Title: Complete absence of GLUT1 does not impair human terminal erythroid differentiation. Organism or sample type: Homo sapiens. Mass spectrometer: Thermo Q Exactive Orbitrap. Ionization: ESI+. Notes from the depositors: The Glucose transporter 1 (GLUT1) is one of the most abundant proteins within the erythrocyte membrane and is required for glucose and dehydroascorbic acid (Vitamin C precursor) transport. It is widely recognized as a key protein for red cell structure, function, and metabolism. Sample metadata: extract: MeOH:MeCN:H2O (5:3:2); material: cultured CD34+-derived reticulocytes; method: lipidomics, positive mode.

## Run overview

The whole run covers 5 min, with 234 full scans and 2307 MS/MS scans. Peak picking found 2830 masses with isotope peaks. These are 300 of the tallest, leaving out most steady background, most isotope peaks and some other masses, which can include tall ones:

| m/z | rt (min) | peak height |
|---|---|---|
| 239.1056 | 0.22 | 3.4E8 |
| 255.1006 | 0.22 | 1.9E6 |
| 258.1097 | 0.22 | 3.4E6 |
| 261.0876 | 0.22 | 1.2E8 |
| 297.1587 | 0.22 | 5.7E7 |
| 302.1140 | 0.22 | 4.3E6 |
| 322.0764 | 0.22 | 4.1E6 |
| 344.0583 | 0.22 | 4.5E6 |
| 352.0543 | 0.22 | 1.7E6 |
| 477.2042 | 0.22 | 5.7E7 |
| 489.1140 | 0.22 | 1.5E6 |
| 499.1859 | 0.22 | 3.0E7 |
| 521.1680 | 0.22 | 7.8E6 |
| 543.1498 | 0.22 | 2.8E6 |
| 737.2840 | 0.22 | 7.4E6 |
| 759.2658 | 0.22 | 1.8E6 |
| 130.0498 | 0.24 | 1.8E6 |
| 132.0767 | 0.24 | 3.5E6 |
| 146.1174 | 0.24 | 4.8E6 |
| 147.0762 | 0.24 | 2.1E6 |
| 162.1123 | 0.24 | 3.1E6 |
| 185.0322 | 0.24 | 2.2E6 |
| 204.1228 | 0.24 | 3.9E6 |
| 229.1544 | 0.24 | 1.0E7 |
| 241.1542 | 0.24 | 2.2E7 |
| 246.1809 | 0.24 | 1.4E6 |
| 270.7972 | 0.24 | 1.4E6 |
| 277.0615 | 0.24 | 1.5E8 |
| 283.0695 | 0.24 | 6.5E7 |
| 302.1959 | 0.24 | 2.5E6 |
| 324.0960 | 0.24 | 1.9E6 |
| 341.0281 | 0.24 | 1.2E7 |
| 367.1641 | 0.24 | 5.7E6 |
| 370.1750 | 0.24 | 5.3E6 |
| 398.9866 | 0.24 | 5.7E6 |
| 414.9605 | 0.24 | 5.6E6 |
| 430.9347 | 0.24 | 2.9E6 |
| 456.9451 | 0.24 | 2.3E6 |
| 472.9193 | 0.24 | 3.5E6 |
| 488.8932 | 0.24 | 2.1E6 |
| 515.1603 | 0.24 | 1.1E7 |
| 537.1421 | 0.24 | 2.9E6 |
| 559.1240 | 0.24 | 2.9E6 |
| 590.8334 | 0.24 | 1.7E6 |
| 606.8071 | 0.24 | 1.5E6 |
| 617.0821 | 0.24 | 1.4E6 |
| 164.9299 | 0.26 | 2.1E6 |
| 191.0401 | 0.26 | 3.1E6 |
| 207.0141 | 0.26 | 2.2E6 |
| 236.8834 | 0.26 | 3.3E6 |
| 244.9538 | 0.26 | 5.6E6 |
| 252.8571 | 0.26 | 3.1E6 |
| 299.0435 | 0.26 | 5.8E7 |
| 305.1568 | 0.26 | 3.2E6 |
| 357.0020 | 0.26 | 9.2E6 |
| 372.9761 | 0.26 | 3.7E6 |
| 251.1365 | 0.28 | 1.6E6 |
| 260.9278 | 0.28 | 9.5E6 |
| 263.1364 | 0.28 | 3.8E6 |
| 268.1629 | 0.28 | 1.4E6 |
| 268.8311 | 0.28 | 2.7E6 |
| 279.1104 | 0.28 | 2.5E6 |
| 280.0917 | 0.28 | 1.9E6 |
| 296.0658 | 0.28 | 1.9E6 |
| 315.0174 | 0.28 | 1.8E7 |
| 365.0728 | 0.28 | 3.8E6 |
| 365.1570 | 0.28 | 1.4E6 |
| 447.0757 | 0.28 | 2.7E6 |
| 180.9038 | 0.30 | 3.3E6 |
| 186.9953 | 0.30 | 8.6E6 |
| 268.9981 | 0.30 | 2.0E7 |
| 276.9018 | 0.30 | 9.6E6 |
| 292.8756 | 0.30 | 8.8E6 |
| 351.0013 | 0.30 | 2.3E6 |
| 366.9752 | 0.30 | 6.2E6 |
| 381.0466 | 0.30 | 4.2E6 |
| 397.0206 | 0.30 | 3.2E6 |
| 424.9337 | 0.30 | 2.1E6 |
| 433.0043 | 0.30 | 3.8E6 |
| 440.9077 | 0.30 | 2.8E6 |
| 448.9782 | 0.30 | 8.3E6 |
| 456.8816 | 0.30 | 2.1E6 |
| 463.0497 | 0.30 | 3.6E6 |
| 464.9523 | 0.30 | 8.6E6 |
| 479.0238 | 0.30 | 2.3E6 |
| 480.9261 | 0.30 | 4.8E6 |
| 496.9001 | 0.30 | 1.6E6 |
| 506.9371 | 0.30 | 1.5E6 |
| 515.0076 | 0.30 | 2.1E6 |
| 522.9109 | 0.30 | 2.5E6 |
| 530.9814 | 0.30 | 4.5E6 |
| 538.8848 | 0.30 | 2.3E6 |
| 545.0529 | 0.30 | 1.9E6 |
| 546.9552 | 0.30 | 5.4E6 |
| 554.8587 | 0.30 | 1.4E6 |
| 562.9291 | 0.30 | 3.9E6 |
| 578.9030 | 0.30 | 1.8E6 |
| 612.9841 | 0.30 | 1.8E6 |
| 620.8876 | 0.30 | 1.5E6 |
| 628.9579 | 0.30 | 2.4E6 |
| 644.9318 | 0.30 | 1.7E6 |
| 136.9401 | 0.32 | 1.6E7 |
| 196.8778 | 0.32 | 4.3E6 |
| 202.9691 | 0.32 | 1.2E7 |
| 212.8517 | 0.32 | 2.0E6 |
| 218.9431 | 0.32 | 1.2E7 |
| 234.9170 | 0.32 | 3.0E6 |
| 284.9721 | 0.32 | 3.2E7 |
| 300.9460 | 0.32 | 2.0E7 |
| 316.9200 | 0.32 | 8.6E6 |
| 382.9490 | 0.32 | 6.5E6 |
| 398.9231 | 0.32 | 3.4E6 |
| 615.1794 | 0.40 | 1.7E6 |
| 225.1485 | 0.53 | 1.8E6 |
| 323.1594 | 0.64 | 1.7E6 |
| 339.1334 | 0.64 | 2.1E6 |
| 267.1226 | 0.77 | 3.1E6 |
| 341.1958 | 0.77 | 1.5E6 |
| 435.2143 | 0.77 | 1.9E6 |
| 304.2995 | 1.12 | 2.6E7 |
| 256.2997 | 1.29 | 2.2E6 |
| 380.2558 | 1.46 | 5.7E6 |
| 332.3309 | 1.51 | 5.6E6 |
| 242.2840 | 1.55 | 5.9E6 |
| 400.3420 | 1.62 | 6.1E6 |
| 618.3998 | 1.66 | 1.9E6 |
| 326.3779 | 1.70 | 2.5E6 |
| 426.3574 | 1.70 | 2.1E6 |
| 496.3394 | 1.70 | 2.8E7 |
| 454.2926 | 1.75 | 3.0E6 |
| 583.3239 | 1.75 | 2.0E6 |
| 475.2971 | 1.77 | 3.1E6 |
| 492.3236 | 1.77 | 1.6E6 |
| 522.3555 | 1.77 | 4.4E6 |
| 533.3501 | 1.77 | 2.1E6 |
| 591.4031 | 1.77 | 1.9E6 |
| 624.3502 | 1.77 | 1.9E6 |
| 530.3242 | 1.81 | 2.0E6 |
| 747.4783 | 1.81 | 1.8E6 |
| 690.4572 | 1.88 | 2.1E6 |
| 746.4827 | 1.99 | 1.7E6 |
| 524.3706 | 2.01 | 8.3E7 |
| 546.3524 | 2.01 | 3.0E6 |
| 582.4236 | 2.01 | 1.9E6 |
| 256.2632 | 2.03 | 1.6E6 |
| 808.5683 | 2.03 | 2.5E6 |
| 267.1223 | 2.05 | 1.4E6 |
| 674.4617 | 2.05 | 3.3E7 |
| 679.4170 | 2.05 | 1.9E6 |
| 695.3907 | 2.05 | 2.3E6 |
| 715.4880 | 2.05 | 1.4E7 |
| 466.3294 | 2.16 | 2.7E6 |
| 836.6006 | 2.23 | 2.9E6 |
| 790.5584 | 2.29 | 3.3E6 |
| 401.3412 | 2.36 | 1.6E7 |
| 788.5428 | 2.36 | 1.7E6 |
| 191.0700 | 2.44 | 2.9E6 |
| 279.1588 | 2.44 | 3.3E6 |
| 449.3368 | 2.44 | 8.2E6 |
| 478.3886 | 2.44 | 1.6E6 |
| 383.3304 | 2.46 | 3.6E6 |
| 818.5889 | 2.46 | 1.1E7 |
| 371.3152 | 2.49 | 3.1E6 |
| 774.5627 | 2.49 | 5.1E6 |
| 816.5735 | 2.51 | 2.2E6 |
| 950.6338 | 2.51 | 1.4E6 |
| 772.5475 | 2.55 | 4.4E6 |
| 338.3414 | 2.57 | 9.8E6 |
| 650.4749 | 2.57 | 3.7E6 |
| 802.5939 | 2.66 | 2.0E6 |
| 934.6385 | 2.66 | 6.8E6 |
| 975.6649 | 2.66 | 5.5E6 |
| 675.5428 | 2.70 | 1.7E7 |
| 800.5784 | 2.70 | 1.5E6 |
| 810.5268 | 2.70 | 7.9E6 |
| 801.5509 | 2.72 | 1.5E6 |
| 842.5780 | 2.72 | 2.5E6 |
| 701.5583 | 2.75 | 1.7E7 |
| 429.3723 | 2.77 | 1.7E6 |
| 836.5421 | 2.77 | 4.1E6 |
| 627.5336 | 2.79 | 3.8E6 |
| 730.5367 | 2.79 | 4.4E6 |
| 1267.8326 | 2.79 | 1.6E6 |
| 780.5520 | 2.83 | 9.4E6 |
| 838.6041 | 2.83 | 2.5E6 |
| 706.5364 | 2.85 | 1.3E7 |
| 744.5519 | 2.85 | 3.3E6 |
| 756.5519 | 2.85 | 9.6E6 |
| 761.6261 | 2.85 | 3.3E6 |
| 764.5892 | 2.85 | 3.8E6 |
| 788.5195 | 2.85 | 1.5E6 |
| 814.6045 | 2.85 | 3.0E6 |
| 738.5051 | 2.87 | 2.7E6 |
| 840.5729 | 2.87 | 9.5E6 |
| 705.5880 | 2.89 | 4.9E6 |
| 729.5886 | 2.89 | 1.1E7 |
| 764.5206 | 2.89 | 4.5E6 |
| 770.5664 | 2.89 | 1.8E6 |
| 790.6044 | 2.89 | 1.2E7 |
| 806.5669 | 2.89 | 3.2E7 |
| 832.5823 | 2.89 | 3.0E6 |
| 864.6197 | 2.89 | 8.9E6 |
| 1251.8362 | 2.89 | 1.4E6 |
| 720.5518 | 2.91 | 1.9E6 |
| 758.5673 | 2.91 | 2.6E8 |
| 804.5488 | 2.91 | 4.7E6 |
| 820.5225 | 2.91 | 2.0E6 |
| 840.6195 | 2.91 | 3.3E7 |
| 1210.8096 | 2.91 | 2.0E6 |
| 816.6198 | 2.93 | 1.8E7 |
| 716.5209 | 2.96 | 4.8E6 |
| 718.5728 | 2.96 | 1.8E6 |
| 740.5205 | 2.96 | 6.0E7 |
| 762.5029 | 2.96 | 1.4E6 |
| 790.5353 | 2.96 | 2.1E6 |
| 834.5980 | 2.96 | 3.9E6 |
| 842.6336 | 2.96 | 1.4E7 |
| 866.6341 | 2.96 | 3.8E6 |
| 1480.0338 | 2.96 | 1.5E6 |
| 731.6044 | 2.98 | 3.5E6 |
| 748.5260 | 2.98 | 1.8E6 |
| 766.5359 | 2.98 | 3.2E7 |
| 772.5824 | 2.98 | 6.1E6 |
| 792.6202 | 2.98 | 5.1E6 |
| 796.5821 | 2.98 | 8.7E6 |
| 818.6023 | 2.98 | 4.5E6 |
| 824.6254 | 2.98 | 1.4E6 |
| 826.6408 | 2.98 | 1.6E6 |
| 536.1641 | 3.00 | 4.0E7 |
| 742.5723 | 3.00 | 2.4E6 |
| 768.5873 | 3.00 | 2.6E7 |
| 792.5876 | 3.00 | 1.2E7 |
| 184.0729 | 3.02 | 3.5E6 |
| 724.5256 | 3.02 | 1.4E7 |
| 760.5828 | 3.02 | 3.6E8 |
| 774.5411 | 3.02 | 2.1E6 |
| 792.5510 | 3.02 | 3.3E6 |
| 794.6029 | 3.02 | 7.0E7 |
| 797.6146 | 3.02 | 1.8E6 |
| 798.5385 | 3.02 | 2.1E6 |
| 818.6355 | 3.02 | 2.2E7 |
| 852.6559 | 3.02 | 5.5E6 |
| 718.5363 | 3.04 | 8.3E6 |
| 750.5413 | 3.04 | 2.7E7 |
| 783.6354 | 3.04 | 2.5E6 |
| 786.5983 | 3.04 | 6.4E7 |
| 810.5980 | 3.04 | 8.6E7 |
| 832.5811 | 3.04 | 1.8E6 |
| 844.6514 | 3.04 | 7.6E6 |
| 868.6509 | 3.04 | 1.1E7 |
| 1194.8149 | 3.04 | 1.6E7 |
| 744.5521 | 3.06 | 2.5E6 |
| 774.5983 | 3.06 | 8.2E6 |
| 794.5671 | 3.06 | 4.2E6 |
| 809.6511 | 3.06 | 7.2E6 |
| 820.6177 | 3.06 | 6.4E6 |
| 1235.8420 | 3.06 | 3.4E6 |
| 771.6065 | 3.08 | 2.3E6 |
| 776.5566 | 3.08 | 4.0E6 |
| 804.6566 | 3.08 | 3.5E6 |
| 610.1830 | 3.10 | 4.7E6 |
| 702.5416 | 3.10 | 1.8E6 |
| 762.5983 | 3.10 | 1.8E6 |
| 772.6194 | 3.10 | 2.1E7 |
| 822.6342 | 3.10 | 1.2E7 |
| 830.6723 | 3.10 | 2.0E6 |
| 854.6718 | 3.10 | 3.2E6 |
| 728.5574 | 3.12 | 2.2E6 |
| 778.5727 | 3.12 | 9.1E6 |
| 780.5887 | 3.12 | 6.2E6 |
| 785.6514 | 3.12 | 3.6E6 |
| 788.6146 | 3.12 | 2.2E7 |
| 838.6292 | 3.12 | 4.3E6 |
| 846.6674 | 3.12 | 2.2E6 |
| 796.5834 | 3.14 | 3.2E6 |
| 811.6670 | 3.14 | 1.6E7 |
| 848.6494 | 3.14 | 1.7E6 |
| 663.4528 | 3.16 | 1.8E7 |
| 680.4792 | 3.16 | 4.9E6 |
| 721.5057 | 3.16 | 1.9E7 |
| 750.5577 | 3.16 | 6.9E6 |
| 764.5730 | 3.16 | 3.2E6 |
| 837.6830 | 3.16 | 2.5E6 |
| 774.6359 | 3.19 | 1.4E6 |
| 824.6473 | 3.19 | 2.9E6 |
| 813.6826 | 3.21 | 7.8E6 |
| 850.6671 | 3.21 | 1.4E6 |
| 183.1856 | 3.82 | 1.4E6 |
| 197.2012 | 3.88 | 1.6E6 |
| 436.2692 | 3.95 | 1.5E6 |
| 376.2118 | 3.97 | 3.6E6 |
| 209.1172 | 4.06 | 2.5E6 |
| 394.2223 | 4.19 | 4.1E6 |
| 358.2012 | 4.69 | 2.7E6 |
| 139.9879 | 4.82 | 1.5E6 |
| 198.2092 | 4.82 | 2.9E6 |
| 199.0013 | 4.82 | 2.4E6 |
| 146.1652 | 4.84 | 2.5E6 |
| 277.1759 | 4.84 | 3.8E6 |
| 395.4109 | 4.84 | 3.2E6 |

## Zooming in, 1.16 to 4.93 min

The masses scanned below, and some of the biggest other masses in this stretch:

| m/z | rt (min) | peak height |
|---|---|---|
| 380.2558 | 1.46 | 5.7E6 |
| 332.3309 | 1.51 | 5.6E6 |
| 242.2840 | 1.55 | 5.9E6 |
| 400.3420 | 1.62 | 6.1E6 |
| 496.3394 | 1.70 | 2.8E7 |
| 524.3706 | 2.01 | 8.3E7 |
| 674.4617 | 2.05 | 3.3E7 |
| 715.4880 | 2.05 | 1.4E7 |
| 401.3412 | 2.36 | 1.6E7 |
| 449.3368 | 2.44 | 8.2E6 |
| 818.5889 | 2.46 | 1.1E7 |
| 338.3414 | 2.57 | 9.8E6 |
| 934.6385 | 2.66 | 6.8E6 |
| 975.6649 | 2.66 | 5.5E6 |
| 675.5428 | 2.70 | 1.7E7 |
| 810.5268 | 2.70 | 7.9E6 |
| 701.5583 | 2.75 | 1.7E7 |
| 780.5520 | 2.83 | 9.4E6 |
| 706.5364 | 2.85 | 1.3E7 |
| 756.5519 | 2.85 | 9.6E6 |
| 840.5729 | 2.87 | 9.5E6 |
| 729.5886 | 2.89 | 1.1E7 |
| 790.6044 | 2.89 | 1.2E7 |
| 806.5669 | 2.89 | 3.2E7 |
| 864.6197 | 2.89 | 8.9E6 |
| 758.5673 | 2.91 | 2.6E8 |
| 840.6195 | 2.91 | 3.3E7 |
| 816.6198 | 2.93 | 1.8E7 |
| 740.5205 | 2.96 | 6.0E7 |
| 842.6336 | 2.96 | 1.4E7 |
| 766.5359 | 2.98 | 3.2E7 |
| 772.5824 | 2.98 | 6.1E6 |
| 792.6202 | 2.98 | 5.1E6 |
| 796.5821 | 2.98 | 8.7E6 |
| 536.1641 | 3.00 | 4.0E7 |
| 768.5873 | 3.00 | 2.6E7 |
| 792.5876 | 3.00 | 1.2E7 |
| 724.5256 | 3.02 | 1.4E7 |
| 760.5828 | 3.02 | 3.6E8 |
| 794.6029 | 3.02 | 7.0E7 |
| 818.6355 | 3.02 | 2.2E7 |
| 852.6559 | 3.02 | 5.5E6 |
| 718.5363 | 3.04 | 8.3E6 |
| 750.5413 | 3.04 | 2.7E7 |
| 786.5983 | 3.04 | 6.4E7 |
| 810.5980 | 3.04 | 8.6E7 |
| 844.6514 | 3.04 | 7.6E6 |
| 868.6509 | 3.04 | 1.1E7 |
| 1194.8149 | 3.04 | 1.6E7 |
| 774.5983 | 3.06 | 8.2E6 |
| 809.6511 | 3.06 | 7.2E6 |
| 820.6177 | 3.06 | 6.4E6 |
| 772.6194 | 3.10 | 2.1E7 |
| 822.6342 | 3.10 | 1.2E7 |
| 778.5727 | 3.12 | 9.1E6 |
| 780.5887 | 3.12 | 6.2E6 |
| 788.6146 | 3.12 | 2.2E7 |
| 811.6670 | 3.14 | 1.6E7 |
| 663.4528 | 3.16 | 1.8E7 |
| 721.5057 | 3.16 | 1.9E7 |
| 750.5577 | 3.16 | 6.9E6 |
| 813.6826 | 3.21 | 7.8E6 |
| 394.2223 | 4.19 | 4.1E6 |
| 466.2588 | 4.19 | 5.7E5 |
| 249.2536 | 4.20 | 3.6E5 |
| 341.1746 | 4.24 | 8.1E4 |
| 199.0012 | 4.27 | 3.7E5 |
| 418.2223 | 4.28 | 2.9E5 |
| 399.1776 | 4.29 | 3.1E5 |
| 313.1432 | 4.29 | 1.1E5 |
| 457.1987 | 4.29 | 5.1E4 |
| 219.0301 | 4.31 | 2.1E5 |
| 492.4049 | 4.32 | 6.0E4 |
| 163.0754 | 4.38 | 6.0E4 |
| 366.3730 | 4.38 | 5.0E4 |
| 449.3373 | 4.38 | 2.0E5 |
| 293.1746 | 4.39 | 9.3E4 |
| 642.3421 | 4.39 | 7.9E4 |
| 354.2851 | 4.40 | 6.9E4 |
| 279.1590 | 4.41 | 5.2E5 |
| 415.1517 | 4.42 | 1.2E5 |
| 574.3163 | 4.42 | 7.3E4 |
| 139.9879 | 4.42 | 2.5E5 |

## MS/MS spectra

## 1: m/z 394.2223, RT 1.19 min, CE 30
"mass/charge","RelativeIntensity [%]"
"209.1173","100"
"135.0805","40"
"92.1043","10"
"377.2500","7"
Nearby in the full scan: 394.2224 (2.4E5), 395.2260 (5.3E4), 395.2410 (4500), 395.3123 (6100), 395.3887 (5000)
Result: C21H28O6, seen as [M+NH4]+; assigned to Bisphenol A bis(2,3-dihydroxypropyl) ether, CC(C)(c1ccc(OCC(O)CO)cc1)c1ccc(OCC(O)CO)cc1. Likely class: Benzene and substituted derivatives.
Candidates for C21H28O6 [M+NH4]+, with the chance of each: Bisphenol A bis(2,3-dihydroxypropyl) ether, CC(C)(c1ccc(OCC(O)CO)cc1)c1ccc(OCC(O)CO)cc1 (0.93); something else (0.07)

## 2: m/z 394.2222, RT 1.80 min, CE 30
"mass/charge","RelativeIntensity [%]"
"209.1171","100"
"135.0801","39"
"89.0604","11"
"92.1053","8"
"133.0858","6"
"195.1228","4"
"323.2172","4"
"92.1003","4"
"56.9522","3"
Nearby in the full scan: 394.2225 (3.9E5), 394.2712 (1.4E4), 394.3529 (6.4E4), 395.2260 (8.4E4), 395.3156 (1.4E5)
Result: C21H28O6, seen as [M+NH4]+; assigned to Bisphenol A bis(2,3-dihydroxypropyl) ether, CC(C)(c1ccc(OCC(O)CO)cc1)c1ccc(OCC(O)CO)cc1. Likely class: Benzene and substituted derivatives.
Candidates for C21H28O6 [M+NH4]+, with the chance of each: Bisphenol A bis(2,3-dihydroxypropyl) ether, CC(C)(c1ccc(OCC(O)CO)cc1)c1ccc(OCC(O)CO)cc1 (0.92); something else (0.08)

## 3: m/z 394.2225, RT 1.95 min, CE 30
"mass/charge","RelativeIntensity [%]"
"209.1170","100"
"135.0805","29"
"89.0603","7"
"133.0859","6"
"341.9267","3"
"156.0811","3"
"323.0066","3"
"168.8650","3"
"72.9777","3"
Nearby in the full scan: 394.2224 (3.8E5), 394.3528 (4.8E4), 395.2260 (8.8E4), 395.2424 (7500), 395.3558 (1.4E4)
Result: Fragments: 209.1170 C12H17O3+, 135.0805 C9H11O+. Likely Bisphenol A bis(2,3-dihydroxypropyl) ether, CC(C)(c1ccc(OCC(O)CO)cc1)c1ccc(OCC(O)CO)cc1 (C21H28O6, [M+NH4]+). Likely class: Benzene and substituted derivatives.
Candidates for C21H28O6 [M+NH4]+, with the chance of each: Bisphenol A bis(2,3-dihydroxypropyl) ether, CC(C)(c1ccc(OCC(O)CO)cc1)c1ccc(OCC(O)CO)cc1 (0.83); something else (0.17)

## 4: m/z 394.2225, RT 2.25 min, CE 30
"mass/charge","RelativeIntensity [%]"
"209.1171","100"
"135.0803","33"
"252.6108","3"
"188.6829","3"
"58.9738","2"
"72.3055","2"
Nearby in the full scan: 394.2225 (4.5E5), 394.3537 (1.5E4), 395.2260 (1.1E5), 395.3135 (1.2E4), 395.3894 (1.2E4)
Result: Likely Bisphenol A bis(2,3-dihydroxypropyl) ether, CC(C)(c1ccc(OCC(O)CO)cc1)c1ccc(OCC(O)CO)cc1 (C21H28O6, [M+NH4]+). Likely class: Benzene and substituted derivatives.
Candidates for C21H28O6 [M+NH4]+, with the chance of each: Bisphenol A bis(2,3-dihydroxypropyl) ether, CC(C)(c1ccc(OCC(O)CO)cc1)c1ccc(OCC(O)CO)cc1 (0.81); something else (0.19)

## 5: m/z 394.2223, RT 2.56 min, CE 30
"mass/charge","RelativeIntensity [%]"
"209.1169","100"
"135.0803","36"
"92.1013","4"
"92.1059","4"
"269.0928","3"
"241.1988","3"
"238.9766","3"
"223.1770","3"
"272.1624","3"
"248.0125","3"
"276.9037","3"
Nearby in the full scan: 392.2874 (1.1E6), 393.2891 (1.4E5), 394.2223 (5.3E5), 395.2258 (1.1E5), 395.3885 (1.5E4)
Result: C21H28O6, seen as [M+NH4]+; assigned to Bisphenol A bis(2,3-dihydroxypropyl) ether, CC(C)(c1ccc(OCC(O)CO)cc1)c1ccc(OCC(O)CO)cc1.

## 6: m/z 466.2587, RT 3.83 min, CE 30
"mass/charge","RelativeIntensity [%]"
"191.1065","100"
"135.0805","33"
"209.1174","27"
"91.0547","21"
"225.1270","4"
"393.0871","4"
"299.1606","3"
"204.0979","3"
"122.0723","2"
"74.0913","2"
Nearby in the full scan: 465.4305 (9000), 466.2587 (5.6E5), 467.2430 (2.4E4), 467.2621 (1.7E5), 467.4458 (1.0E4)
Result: Fragment formulas: 209.1174 C12H17O3+, 191.1065 C12H15O2+, 135.0805 C9H11O+, 91.0547 C7H7+. Likely formula C28H32O5 ([M+NH4]+, ion C28H36NO5+). Likely class: Benzene and substituted derivatives.
Candidates for C28H32O5 [M+NH4]+, with the chance of each: CC(C)(c1ccc(OCC(O)COCc2ccccc2)cc1)c1ccc(OCC2CO2)cc1 (in silico) (0.19); something else (0.81)

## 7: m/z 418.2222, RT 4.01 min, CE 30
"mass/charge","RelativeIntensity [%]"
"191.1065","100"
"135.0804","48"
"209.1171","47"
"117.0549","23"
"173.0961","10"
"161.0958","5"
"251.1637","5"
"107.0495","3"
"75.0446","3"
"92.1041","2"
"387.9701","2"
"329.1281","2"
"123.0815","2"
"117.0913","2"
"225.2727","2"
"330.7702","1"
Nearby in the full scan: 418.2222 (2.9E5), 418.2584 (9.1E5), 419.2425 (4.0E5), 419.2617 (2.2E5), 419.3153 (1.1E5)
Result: Fragments: 209.1171 C12H17O3+, 191.1065 C12H15O2+, 135.0804 C9H11O+, 117.0549 C5H9O3+. Likely formula C23H28O6 ([M+NH4]+, ion C23H32NO6+).
Candidates for C23H28O6 [M+NH4]+, with the chance of each: CC(=O)OCC(O)COc1ccc(C(C)(C)c2ccc(OCC3CO3)cc2)cc1 (0.48); CC(=O)OC(CO)COc1ccc(C(C)(C)c2ccc(OCC3CO3)cc2)cc1 (in silico) (0.05); something else (0.47)

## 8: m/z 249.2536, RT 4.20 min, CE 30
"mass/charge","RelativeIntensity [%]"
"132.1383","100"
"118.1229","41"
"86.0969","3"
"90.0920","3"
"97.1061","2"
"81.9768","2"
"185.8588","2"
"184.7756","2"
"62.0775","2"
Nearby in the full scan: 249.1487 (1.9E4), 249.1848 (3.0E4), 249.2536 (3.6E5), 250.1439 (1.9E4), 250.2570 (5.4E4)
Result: Unassigned.

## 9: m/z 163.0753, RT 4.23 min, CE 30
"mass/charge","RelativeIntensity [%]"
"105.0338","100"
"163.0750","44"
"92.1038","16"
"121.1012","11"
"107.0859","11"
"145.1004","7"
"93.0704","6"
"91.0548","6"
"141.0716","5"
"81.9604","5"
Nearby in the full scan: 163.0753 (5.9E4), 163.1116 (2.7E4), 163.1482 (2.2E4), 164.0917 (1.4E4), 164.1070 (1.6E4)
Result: Ion formula C10H11O2+; adduct and structure open.
Candidates for C10H10O2 [M+H]+, with the chance of each: Allyl benzoate, C=CCOC(=O)c1ccccc1 (0.38); Benzoylacetone, CC(=O)CC(=O)c1ccccc1 (0.10); cyclopropyl benzoate, O=C(OC1CC1)c1ccccc1 (0.06); something else (0.46)

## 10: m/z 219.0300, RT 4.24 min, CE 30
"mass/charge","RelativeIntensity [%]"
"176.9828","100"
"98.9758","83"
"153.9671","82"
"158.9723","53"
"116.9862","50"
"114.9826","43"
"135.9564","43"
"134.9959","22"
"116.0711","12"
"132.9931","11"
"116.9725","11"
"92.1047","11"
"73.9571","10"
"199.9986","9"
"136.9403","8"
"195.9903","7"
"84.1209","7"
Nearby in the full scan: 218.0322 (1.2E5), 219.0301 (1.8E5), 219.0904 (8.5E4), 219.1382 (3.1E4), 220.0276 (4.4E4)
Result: Reads as inorganic or metal-containing ion. The spectrum may be mixed.

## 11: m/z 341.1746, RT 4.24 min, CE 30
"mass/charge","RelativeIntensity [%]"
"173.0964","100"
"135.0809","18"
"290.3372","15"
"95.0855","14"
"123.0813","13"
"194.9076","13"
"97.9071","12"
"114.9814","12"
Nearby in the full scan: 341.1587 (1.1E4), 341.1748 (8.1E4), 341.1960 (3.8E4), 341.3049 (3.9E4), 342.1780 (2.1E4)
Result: [M+H]+ of C21H24O4; best candidate, uncertain: Bisphenol A diglycidyl ether, CC(C)(c1ccc(OCC2CO2)cc1)c1ccc(OCC2CO2)cc1. The spectrum may be mixed.
Candidates, with the chance of each: Bisphenol A diglycidyl ether, CC(C)(c1ccc(OCC2CO2)cc1)c1ccc(OCC2CO2)cc1 as [M+H]+ (0.66); C#CCOc1ccc(C(C)(C)c2ccc(OCC(O)CO)cc2)cc1 as [M+H]+ (0.06); Bisphenol A (2,3-dihydroxypropyl) glycidyl ether, CC(C)(c1ccc(OCC(O)CO)cc1)c1ccc(OCC2CO2)cc1 as [M+H-H2O]+ (0.04); something else (0.24)

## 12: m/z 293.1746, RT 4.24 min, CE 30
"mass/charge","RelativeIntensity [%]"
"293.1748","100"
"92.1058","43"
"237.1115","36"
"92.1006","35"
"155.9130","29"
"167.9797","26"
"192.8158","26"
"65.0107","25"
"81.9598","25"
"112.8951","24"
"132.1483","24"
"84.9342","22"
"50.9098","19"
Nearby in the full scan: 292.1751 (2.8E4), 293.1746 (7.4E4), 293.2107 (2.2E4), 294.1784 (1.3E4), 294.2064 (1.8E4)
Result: Tentative composition C17H25O4+. This scan alone may not settle the call. Much of the strong signal is not assigned to this ion.

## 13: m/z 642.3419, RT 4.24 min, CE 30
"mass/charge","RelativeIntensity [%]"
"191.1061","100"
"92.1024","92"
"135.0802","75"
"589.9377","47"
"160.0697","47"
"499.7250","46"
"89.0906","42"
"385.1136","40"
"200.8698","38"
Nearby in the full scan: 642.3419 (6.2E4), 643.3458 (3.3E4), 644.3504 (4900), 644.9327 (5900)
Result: Tentative composition C39H48NO7+. Much of the strong signal is not assigned to this ion.

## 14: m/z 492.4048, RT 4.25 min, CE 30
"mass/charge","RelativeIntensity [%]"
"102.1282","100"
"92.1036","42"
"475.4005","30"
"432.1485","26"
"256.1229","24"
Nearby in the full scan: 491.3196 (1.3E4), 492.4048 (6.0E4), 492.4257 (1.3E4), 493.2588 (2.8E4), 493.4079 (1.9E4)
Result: Tentative composition C30H54NO4+. This scan alone may not settle the call.

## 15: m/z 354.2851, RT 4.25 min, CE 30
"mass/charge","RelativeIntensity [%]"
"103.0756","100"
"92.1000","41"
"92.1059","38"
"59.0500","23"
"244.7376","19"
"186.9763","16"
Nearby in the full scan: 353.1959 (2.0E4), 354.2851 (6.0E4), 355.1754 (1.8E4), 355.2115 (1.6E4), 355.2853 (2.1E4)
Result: Tentative composition C17H40NO6+. This scan alone may not settle the call.

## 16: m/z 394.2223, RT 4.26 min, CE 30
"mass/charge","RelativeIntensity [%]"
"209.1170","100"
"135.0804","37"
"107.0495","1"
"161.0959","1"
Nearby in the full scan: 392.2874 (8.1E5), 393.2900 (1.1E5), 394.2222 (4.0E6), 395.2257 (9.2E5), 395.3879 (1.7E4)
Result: Assigned ions: 209.1170 C12H17O3+, 135.0804 C9H11O+. C21H28O6, seen as [M+NH4]+; assigned to Bisphenol A bis(2,3-dihydroxypropyl) ether, CC(C)(c1ccc(OCC(O)CO)cc1)c1ccc(OCC(O)CO)cc1. Likely class: Benzene and substituted derivatives.
Candidates for C21H28O6 [M+NH4]+, with the chance of each: Bisphenol A bis(2,3-dihydroxypropyl) ether, CC(C)(c1ccc(OCC(O)CO)cc1)c1ccc(OCC(O)CO)cc1 (0.93); something else (0.07)

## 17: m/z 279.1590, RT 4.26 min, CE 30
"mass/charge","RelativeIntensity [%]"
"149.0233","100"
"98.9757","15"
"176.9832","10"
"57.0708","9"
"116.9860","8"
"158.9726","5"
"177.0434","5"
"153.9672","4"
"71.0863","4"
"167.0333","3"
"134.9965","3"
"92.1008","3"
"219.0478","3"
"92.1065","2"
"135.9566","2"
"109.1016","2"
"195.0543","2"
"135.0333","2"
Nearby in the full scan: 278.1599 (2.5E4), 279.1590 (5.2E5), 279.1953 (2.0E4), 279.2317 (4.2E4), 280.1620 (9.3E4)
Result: [M+H]+ of C16H22O4; best candidate, uncertain: MEHP, CCCCC(CC)COC(=O)c1ccccc1C(=O)O. Likely class: Benzene and substituted derivatives.
Candidates for C16H22O4 [M+H]+, with the chance of each: MEHP, CCCCC(CC)COC(=O)c1ccccc1C(=O)O (0.55); Dibutyl phthalate, CCCCOC(=O)c1ccccc1C(=O)OCCCC (0.08); Octyl hydrogen phthalate, CCCCCCCCOC(=O)c1ccccc1C(=O)O (0.06); Diisobutyl phthalate, CC(C)COC(=O)c1ccccc1C(=O)OCC(C)C (0.04); something else (0.27)

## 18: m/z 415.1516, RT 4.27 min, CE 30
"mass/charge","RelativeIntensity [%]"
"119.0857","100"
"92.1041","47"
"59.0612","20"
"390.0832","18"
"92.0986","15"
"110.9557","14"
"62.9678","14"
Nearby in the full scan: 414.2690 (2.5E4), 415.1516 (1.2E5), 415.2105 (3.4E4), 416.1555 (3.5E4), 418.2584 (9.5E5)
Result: Ion formula C21H28KO6+; adduct and structure open. Another ion of the same compound would help confirm this. Much of the strong signal is not assigned to this ion.

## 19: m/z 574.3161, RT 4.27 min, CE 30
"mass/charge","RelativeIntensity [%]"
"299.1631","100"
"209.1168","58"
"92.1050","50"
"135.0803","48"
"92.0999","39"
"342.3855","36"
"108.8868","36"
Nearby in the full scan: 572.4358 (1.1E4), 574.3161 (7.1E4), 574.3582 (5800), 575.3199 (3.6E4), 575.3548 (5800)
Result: Tentative composition C35H44NO6+. This scan alone may not settle the call.

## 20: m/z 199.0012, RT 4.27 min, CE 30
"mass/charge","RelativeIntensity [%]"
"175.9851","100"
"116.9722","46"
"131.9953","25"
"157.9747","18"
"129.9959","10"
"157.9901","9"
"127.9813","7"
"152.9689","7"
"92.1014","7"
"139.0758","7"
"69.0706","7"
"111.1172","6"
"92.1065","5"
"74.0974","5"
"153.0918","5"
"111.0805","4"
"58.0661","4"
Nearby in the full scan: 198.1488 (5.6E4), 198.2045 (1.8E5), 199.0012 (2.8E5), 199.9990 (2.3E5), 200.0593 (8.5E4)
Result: Reads as inorganic or metal-containing ion.

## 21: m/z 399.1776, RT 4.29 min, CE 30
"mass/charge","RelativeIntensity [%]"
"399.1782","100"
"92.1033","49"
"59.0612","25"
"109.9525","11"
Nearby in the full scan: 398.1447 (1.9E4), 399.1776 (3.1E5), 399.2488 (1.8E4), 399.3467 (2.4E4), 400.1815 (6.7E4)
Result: Tentative composition C21H28NaO6+. Another ion of the same compound would help confirm this.

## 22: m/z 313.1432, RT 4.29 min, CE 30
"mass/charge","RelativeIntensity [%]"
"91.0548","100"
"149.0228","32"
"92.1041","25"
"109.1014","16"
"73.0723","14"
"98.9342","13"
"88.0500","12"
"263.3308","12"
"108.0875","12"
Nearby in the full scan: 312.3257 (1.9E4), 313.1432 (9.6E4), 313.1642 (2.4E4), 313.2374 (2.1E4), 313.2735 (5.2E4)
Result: Ion formula C19H21O4+; adduct and structure open. This scan alone may not settle the call. The spectrum may be mixed.

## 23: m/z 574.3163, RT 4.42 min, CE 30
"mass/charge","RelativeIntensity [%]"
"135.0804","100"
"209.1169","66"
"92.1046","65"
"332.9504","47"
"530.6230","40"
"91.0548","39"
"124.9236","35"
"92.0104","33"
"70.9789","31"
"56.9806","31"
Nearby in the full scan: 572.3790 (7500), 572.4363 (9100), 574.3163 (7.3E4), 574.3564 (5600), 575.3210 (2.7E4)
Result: Ion formula C35H44NO6+; adduct and structure open. This scan alone may not settle the call. Much of the strong signal is not assigned to this ion.

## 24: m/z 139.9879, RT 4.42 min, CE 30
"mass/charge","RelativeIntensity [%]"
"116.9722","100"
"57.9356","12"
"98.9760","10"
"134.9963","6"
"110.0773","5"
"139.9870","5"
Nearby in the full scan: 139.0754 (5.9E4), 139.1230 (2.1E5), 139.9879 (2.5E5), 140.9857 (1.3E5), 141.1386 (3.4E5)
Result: Reads as inorganic or metal-containing ion.

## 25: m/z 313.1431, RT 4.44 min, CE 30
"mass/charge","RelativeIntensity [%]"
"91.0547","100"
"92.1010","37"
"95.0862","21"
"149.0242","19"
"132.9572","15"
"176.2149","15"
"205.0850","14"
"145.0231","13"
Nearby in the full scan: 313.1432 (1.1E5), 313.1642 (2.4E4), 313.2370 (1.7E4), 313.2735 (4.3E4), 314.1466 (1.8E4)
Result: Tentatively Benzyl butyl phthalate, CCCCOC(=O)c1ccccc1C(=O)OCc1ccccc1 or a related isomer (C19H20O4, [M+H]+). Likely class: Benzene and substituted derivatives. This scan alone may not settle the call. The spectrum may be mixed.

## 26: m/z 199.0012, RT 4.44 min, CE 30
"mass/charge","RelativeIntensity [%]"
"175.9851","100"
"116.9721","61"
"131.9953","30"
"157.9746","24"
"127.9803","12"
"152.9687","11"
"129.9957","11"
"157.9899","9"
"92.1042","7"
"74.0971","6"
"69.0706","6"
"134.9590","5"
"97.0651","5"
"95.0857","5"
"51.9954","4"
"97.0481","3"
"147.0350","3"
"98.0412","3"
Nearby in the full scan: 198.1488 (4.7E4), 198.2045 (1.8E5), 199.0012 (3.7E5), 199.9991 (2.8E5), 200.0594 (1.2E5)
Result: Reads as inorganic or metal-containing ion.

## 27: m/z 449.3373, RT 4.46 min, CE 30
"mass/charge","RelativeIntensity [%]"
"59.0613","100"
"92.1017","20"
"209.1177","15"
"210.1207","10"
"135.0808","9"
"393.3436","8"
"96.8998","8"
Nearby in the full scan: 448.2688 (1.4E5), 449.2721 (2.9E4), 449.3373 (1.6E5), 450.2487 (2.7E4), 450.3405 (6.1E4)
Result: Tentative composition C26H45N2O4+. This scan alone may not settle the call.

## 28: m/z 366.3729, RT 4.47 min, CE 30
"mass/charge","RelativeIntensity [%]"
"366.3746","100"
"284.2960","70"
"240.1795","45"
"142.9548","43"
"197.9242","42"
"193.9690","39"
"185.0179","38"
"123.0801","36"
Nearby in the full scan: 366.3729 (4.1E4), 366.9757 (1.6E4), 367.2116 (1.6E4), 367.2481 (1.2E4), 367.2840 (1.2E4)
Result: Fragment formulas: 284.2960 C18H38NO+, 123.0801 C8H11O+. Tentative composition C24H48NO+. Much of the strong signal is not assigned to this ion.

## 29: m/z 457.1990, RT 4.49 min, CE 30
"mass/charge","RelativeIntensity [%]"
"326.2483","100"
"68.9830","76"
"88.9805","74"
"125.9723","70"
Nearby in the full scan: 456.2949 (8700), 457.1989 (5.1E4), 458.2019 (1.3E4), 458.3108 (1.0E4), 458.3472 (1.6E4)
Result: Ion formula C24H34KO6+; adduct and structure open. Another ion of the same compound would help confirm this.

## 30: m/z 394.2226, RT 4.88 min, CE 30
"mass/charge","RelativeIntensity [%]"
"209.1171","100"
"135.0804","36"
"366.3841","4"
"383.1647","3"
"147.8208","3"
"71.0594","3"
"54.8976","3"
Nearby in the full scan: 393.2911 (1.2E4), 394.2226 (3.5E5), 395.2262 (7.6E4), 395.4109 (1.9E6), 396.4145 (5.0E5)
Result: Likely Bisphenol A bis(2,3-dihydroxypropyl) ether, CC(C)(c1ccc(OCC(O)CO)cc1)c1ccc(OCC(O)CO)cc1 (C21H28O6, [M+NH4]+). Likely class: Benzene and substituted derivatives.
Candidates for C21H28O6 [M+NH4]+, with the chance of each: Bisphenol A bis(2,3-dihydroxypropyl) ether, CC(C)(c1ccc(OCC(O)CO)cc1)c1ccc(OCC(O)CO)cc1 (0.84); something else (0.16)

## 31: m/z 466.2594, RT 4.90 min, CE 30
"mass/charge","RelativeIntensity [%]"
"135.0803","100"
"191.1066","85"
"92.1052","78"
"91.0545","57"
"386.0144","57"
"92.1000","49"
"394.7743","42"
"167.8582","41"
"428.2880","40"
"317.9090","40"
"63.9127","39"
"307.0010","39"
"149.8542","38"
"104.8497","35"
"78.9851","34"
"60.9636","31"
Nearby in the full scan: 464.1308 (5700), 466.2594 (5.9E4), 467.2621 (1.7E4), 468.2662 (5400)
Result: Ion formula C28H36NO5+; adduct and structure open. This scan alone may not settle the call. Much of the strong signal is not assigned to this ion.

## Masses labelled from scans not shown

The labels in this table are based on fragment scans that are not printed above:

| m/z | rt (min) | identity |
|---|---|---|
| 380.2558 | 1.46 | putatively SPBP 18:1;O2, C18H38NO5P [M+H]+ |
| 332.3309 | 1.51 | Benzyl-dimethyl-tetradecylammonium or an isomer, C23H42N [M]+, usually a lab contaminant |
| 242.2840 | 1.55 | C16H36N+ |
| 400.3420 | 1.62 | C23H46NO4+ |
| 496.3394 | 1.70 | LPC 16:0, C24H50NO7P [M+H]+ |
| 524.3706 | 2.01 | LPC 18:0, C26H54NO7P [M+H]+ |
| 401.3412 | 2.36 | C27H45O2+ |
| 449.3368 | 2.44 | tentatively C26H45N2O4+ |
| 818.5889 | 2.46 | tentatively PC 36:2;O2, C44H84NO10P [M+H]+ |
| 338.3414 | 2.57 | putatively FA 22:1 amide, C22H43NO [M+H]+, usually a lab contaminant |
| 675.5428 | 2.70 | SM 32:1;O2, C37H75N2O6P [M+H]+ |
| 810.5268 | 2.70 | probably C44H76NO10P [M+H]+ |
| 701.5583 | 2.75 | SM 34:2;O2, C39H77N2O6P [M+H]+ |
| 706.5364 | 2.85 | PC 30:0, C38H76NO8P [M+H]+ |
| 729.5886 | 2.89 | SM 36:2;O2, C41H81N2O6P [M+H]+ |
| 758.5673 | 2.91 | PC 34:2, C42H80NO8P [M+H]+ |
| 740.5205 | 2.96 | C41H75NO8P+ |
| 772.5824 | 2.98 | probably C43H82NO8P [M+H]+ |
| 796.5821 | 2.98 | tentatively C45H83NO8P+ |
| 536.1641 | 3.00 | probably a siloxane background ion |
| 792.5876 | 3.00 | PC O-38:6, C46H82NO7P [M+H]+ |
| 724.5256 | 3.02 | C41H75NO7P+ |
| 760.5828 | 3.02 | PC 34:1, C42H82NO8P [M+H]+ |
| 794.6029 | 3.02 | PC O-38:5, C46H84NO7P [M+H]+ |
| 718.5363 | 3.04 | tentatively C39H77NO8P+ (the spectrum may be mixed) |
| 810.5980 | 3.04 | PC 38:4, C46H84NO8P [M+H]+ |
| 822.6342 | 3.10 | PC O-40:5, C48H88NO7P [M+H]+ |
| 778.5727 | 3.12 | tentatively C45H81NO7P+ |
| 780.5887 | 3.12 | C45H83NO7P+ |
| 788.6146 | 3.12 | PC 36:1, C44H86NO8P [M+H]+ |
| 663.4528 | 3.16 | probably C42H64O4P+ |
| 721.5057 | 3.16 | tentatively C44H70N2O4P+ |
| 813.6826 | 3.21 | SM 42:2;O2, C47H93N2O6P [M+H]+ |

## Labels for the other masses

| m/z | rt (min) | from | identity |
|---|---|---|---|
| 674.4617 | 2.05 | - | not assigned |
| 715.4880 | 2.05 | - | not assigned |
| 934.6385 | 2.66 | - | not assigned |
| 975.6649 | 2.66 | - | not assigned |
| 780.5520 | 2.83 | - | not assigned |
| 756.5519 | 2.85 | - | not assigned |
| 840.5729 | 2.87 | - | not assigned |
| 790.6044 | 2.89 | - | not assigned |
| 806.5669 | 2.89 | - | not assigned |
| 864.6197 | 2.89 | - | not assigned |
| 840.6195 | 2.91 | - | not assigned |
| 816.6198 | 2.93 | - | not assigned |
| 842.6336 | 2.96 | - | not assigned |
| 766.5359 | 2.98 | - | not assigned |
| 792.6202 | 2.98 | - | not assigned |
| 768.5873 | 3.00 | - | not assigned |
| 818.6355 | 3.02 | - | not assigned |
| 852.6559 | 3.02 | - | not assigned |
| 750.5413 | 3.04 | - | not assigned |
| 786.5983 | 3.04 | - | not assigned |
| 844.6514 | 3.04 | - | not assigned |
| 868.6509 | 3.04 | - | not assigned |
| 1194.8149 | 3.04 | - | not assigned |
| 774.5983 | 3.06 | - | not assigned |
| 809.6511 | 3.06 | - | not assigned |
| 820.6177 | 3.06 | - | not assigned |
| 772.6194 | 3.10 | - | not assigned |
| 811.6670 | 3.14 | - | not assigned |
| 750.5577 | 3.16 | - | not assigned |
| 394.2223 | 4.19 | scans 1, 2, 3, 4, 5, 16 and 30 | Bisphenol A bis(2,3-dihydroxypropyl) ether, C21H28O6 [M+NH4]+, usually a lab contaminant |
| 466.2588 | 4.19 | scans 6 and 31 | probably C28H32O5 [M+NH4]+ |
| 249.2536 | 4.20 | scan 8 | not assigned |
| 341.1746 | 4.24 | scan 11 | tentatively Bisphenol A diglycidyl ether, C21H24O4 [M+H]+ (the spectrum may be mixed), usually a lab contaminant |
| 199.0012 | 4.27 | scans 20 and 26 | probably an inorganic or metal-containing ion |
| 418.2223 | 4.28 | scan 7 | probably C23H28O6 [M+NH4]+ |
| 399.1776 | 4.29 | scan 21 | tentatively C21H28NaO6+ |
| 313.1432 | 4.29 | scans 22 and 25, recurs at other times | tentatively Benzyl butyl phthalate or an isomer, C19H20O4 [M+H]+ (the spectrum may be mixed), usually a lab contaminant (perhaps background, or a peak's tail) |
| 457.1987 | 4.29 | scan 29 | probably C24H34KO6+ |
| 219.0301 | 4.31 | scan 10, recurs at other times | probably an inorganic or metal-containing ion (perhaps background, or a peak's tail) |
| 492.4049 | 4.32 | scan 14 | tentatively C30H54NO4+ |
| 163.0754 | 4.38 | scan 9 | C10H11O2+ |
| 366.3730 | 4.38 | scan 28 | tentatively C24H48NO+ (the spectrum may be mixed) |
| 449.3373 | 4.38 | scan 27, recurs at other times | tentatively C26H45N2O4+ (perhaps background, or a peak's tail) |
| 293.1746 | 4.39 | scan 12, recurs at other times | tentatively C17H25O4+ (the spectrum may be mixed) (perhaps background, or a peak's tail) |
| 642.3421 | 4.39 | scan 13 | tentatively C39H48NO7+ (the spectrum may be mixed) |
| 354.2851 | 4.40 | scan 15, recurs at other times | tentatively C17H40NO6+ (perhaps background, or a peak's tail) |
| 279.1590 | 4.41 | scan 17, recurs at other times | tentatively MEHP, C16H22O4 [M+H]+, usually a lab contaminant (perhaps background, or a peak's tail) |
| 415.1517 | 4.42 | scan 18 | probably C21H28KO6+ (the spectrum may be mixed) |
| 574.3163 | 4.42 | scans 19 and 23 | tentatively C35H44NO6+ |
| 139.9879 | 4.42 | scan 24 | probably an inorganic or metal-containing ion |